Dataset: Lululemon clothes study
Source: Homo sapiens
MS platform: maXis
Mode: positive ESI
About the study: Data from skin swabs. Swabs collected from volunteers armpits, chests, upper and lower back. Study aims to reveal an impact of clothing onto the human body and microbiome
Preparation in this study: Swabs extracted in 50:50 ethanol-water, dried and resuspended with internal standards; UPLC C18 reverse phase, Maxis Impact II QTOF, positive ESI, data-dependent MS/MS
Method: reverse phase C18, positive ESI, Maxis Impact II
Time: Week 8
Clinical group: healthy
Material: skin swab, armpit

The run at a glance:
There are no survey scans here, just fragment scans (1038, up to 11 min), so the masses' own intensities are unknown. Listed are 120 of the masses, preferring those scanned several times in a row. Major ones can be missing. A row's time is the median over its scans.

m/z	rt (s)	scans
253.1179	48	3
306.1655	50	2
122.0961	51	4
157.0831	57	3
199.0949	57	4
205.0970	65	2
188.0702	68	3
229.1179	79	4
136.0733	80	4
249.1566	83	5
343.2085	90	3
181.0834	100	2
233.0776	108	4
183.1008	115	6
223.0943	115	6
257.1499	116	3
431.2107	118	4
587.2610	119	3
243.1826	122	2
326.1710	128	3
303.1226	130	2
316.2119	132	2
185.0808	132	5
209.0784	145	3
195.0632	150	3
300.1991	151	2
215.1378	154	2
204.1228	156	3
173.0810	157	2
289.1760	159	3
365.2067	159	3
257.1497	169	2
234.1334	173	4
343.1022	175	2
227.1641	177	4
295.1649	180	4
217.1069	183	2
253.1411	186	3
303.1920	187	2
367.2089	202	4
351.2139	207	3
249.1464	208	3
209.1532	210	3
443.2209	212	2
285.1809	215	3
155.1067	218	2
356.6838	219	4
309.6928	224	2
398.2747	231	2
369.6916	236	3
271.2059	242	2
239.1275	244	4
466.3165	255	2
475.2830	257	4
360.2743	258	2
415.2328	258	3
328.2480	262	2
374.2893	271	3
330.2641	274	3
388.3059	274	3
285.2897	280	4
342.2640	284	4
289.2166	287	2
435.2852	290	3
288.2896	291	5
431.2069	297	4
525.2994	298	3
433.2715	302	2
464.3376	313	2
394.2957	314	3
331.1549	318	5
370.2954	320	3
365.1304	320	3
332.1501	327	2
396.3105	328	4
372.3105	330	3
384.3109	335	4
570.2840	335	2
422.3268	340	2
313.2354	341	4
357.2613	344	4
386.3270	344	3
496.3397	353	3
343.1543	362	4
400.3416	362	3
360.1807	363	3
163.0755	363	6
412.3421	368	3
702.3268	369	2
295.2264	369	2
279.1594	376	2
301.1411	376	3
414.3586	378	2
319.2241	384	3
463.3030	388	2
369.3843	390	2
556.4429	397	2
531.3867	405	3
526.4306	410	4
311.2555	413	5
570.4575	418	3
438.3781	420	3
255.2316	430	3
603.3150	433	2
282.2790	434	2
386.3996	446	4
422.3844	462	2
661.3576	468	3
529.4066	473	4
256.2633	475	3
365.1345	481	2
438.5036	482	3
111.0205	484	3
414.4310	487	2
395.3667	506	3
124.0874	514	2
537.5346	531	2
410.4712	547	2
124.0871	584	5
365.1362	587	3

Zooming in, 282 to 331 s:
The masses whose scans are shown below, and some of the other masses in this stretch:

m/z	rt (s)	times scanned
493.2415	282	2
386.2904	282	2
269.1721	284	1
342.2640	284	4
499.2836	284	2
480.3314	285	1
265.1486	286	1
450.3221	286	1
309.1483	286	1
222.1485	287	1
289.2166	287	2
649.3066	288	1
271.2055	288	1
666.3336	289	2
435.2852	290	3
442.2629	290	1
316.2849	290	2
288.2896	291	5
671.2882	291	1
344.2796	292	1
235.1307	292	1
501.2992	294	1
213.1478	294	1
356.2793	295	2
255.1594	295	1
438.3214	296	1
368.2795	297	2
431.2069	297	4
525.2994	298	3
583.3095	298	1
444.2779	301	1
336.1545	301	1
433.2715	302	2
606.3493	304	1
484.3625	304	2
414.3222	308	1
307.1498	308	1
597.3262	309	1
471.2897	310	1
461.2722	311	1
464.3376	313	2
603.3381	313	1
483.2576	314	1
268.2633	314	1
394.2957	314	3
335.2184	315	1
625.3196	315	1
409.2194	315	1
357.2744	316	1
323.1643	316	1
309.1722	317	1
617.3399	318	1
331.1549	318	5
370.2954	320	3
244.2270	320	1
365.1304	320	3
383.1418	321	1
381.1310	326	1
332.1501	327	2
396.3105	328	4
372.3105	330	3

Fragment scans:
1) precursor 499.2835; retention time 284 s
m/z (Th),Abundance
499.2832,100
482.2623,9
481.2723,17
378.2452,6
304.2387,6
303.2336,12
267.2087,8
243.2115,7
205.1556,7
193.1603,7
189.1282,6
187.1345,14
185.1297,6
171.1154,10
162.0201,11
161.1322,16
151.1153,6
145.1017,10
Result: Mass differences fit H2O to 481.2723. Ranked ion formulas (unconfirmed): C25H43N2O6S+, score 0.36. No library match.

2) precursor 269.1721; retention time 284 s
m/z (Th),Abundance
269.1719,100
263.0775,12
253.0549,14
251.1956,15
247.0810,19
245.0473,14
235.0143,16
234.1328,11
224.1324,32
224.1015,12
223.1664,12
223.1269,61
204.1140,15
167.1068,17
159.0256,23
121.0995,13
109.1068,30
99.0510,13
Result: Ion formula probably C15H25O4+. The call may need more than this one scan. Some main peaks are unassigned, so the spectrum may be mixed.

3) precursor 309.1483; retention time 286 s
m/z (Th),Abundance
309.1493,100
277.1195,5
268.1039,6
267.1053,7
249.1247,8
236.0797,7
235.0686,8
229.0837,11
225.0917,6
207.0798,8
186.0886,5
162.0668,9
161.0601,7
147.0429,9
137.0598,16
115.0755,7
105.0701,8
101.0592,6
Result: Ion formula probably C20H21O3+. A better scan would help confirm this.

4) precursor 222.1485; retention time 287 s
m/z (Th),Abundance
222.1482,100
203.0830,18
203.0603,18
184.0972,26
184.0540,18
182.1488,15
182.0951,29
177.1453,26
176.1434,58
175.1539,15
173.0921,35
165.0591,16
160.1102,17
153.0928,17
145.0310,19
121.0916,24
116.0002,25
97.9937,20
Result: Ion formula probably C13H20NO2+. Some main peaks are unassigned, so the spectrum may be mixed.

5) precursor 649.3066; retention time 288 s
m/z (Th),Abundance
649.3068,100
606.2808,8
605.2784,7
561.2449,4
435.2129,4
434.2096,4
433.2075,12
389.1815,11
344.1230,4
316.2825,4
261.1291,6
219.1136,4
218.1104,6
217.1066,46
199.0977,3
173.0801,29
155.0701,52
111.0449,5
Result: Ion formula probably C30H49O15+.
Ranked candidates for C30H48O15 [M+H]+: O=C1CCCCC(=O)OCCOCCOC(=O)CCCCC(=O)OCCOCCOC(=O)CCCCC(=O)OCCOCCO1 (in silico) (22%); none of these (78%)
Peaks: 111.0449 = C6H7O2+; 155.0701 = C8H11O3+; 173.0801 = C8H13O4+; 199.0977 = C10H15O4+; 217.1066 = C10H17O5+; 261.1291 = C19H17O+; 389.1815 = C18H29O9+; 433.2075 = C20H33O10+; 605.2784 = C28H45O14+ (loss of C2H4O); 649.3068 = precursor

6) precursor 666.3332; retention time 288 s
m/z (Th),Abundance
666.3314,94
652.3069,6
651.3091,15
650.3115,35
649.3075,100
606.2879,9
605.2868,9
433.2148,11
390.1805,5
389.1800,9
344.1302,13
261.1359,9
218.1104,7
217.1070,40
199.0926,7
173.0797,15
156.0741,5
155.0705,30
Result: Likely formula C30H48O15 ([M+NH4]+, ion C30H52NO15+). Likely class: Carboxylic acids and derivatives.
Ranked candidates for C30H48O15 [M+NH4]+: O=C1CCCCC(=O)OCCOCCOC(=O)CCCCC(=O)OCCOCCOC(=O)CCCCC(=O)OCCOCCO1 (in silico) (21%); none of these (79%)
Peaks: 155.0705 = C8H11O3+; 173.0797 = C8H13O4+; 217.1070 = C10H17O5+; 389.1800 = C18H29O9+; 390.1805 = C17H28NO9+; 605.2868 = C28H45O14+ (loss of C2H7NO); 649.3075 = C30H49O15+ (loss of NH3); 666.3314 = precursor

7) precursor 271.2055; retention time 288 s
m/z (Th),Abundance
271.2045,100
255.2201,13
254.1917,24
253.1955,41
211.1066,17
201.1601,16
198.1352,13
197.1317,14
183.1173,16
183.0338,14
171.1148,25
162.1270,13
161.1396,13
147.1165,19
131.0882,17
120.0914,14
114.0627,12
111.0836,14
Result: Ion formula probably C19H27O+. Some main peaks are unassigned, so the spectrum may be mixed.

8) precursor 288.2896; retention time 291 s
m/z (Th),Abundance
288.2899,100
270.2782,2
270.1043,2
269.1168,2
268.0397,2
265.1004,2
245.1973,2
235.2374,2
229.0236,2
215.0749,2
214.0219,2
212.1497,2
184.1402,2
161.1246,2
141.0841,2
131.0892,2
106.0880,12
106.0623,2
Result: Ion formula probably C17H38NO2+.

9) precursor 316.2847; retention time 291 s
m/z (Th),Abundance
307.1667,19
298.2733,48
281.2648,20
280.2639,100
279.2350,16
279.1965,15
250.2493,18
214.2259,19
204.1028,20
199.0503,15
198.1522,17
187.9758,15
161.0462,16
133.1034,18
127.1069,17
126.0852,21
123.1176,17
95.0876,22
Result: Ion formula probably C18H38NO3+. Some main peaks are unassigned, so the spectrum may be mixed.

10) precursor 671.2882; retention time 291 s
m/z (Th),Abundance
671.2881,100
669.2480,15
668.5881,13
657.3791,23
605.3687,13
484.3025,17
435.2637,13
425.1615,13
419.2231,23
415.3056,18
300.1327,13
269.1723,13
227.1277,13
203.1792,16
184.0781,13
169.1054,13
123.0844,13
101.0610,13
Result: Comes out with scan 6, and the two masses fit one molecule, C30H48O15, as [M+NH4]+ there and [M+Na]+ here. That would make the ion C30H48NaO15+.
Peaks: 101.0610 = C5H9O2+; 435.2637 = C21H39O9+; 671.2881 = precursor

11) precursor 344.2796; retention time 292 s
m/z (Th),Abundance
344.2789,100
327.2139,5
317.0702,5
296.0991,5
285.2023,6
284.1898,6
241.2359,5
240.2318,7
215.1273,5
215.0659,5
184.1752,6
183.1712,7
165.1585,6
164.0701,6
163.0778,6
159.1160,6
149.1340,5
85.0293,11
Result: Ion formula probably C19H38NO4+.

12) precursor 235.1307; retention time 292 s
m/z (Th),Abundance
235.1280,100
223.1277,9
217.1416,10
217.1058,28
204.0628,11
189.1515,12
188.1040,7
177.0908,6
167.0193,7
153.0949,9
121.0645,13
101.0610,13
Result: Ion formula C12H20NaO3+; adduct and structure open. This ion alone may not settle the call.

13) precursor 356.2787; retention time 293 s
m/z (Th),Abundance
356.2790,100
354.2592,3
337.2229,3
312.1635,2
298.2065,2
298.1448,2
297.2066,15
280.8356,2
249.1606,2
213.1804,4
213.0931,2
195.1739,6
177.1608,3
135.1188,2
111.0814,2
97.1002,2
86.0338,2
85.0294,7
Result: Ion formula probably C20H38NO4+.

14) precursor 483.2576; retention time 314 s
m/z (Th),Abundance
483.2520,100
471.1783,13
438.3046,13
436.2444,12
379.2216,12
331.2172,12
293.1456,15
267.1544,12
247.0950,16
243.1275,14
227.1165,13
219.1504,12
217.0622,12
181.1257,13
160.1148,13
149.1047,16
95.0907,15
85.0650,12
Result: Ion formula probably C23H40NaO9+. This ion alone may not settle the call.

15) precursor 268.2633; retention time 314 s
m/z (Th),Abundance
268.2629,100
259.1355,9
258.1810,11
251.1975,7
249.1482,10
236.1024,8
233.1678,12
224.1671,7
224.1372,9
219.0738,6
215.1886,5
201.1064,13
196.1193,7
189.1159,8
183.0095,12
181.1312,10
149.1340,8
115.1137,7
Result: Ion formula probably C17H34NO+. A better scan would help confirm this.

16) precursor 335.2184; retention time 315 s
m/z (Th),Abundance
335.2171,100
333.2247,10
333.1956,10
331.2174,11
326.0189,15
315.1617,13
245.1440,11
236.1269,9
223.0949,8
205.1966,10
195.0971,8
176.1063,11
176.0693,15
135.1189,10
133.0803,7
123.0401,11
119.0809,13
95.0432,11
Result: Ion formula probably C18H32NaO4+. This ion alone may not settle the call.

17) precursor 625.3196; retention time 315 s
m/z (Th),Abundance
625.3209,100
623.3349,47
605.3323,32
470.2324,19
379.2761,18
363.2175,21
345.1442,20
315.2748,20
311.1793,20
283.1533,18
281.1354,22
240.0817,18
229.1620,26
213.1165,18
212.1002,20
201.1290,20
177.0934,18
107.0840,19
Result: Ion formula C30H50NaO12+; adduct and structure open. This ion alone may not settle the call.

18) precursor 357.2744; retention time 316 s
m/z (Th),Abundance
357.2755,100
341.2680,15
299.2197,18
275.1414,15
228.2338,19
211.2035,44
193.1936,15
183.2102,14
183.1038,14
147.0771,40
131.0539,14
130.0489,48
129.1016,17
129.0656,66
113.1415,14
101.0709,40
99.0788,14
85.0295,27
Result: [M+H]+ of C19H36N2O4; a weak lead is Gln-C14:0, CCCCCCCCCCCCCC(=O)NC(CCC(N)=O)C(=O)O or something close to it. Likely class: Carboxylic acids and derivatives.
Ranked candidates for C19H36N2O4 [M+H]+: Gln-C14:0, CCCCCCCCCCCCCC(=O)NC(CCC(N)=O)C(=O)O (31%); 5-amino-5-oxo-4-(tetradecanoylamino)pentanoic acid, CCCCCCCCCCCCCC(=O)NC(CCC(=O)O)C(N)=O (12%); none of these (57%)
Peaks: 85.0295 = C4H5O2+; 99.0788 = C6H11O+; 101.0709 = C4H9N2O+; 129.0656 = C5H9N2O2+; 129.1016 = C6H13N2O+; 130.0489 = C5H8NO3+; 147.0771 = C5H11N2O3+; 183.2102 = C13H27+; 193.1936 = C14H25+; 211.2035 = C14H27O+; 228.2338 = C14H30NO+; 299.2197 = C17H31O4+ (loss of C2H6N2); 357.2755 = precursor

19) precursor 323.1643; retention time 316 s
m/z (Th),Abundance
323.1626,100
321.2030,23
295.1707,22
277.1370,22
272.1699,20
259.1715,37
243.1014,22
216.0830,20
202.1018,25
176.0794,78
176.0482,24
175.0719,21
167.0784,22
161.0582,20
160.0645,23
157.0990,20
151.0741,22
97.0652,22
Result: Mass differences fit CO to 295.1707. No formula scored well. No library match.

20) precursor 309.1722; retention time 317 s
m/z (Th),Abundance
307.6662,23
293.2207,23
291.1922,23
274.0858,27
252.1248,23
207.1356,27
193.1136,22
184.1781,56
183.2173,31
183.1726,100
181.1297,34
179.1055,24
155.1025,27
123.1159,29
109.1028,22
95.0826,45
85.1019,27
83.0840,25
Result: Ion formula probably C14H29O5S+. Some main peaks are unassigned, so the spectrum may be mixed.

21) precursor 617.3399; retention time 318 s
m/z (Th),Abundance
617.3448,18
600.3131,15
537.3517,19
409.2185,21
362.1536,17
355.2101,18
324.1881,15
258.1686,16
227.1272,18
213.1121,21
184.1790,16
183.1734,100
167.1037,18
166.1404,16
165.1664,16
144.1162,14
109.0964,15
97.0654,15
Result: Mass differences fit NH3 to 600.3131. No formula scored well. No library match.

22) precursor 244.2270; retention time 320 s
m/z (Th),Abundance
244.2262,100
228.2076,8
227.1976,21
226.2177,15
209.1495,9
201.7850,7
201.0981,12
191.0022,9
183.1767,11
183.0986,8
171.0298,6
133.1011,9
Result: Ion formula probably C14H30NO2+. A better scan would help confirm this.

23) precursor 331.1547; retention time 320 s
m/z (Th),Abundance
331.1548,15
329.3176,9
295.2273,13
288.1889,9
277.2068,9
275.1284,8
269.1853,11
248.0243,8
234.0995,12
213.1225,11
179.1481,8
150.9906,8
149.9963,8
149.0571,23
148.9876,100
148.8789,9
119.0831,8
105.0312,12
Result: Ion formula probably C19H23O5+. The call may need more than this one scan. Some main peaks are unassigned, so the spectrum may be mixed.

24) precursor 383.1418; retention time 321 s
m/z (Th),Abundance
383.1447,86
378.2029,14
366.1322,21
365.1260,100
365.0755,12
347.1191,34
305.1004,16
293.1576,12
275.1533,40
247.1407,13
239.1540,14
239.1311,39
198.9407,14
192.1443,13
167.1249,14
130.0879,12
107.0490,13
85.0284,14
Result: Mass differences fit 2 H2O to 347.1191. No formula scored well. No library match.

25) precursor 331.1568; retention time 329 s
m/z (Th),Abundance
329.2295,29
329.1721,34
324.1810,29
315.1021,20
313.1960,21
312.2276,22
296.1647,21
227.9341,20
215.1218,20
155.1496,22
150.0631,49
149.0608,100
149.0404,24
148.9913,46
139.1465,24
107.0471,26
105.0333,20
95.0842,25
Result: Fragments with one fitting formula: 139.1465 C10H19+. No formula scored well. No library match.

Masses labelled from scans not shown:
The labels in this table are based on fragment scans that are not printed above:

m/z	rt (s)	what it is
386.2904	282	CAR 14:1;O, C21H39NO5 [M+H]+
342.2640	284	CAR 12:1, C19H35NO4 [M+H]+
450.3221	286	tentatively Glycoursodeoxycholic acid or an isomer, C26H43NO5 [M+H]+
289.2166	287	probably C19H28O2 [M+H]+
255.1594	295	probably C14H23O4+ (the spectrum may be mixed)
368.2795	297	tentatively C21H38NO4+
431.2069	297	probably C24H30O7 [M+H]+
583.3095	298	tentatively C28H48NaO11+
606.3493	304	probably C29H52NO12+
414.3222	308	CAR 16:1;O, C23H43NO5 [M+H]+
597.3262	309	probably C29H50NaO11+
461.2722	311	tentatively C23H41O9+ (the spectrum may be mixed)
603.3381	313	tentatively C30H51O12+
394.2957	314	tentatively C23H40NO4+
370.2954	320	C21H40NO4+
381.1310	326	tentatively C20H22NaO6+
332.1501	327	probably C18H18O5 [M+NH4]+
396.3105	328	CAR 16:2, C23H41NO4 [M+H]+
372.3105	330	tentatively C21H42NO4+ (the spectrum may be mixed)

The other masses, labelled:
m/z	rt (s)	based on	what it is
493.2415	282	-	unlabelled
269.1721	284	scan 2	tentatively C15H25O4+ (the spectrum may be mixed)
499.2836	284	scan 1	unlabelled
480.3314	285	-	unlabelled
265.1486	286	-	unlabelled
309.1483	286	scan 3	tentatively C20H21O3+
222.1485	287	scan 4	tentatively C13H20NO2+ (the spectrum may be mixed)
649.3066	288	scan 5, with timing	probably [M+H]+ of the molecule that gives 666.3336 (C30H48O15)
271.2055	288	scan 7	tentatively C19H27O+ (the spectrum may be mixed)
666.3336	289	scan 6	probably C30H48O15 [M+NH4]+
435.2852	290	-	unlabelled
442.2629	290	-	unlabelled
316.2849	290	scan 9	tentatively C18H38NO3+ (the spectrum may be mixed)
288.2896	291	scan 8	tentatively C17H38NO2+
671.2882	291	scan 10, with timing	probably [M+Na]+ of the molecule that gives 666.3336 (C30H48O15)
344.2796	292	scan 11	tentatively C19H38NO4+
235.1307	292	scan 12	probably C12H20NaO3+
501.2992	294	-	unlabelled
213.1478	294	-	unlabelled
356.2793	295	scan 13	tentatively C20H38NO4+
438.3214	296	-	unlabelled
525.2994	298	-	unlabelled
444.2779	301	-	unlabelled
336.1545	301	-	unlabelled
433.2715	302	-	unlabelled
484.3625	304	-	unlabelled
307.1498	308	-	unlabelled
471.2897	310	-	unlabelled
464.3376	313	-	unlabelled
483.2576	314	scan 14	tentatively C23H40NaO9+
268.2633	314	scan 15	tentatively C17H34NO+
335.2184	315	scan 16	tentatively C18H32NaO4+
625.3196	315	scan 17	probably C30H50NaO12+
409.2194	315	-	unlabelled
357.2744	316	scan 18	tentatively Gln-C14:0 or an isomer, C19H36N2O4 [M+H]+
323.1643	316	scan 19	unlabelled
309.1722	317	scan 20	tentatively C14H29O5S+ (the spectrum may be mixed)
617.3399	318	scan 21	unlabelled
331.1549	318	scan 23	tentatively C19H23O5+ (the spectrum may be mixed)
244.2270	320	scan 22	tentatively C14H30NO2+
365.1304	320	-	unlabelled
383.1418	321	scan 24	unlabelled

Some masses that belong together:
- At 289 s, 3 masses probably come from one molecule, C30H48O15: 666.3336 [M+NH4]+, 649.3066 [M+H]+ and 671.2882 [M+Na]+.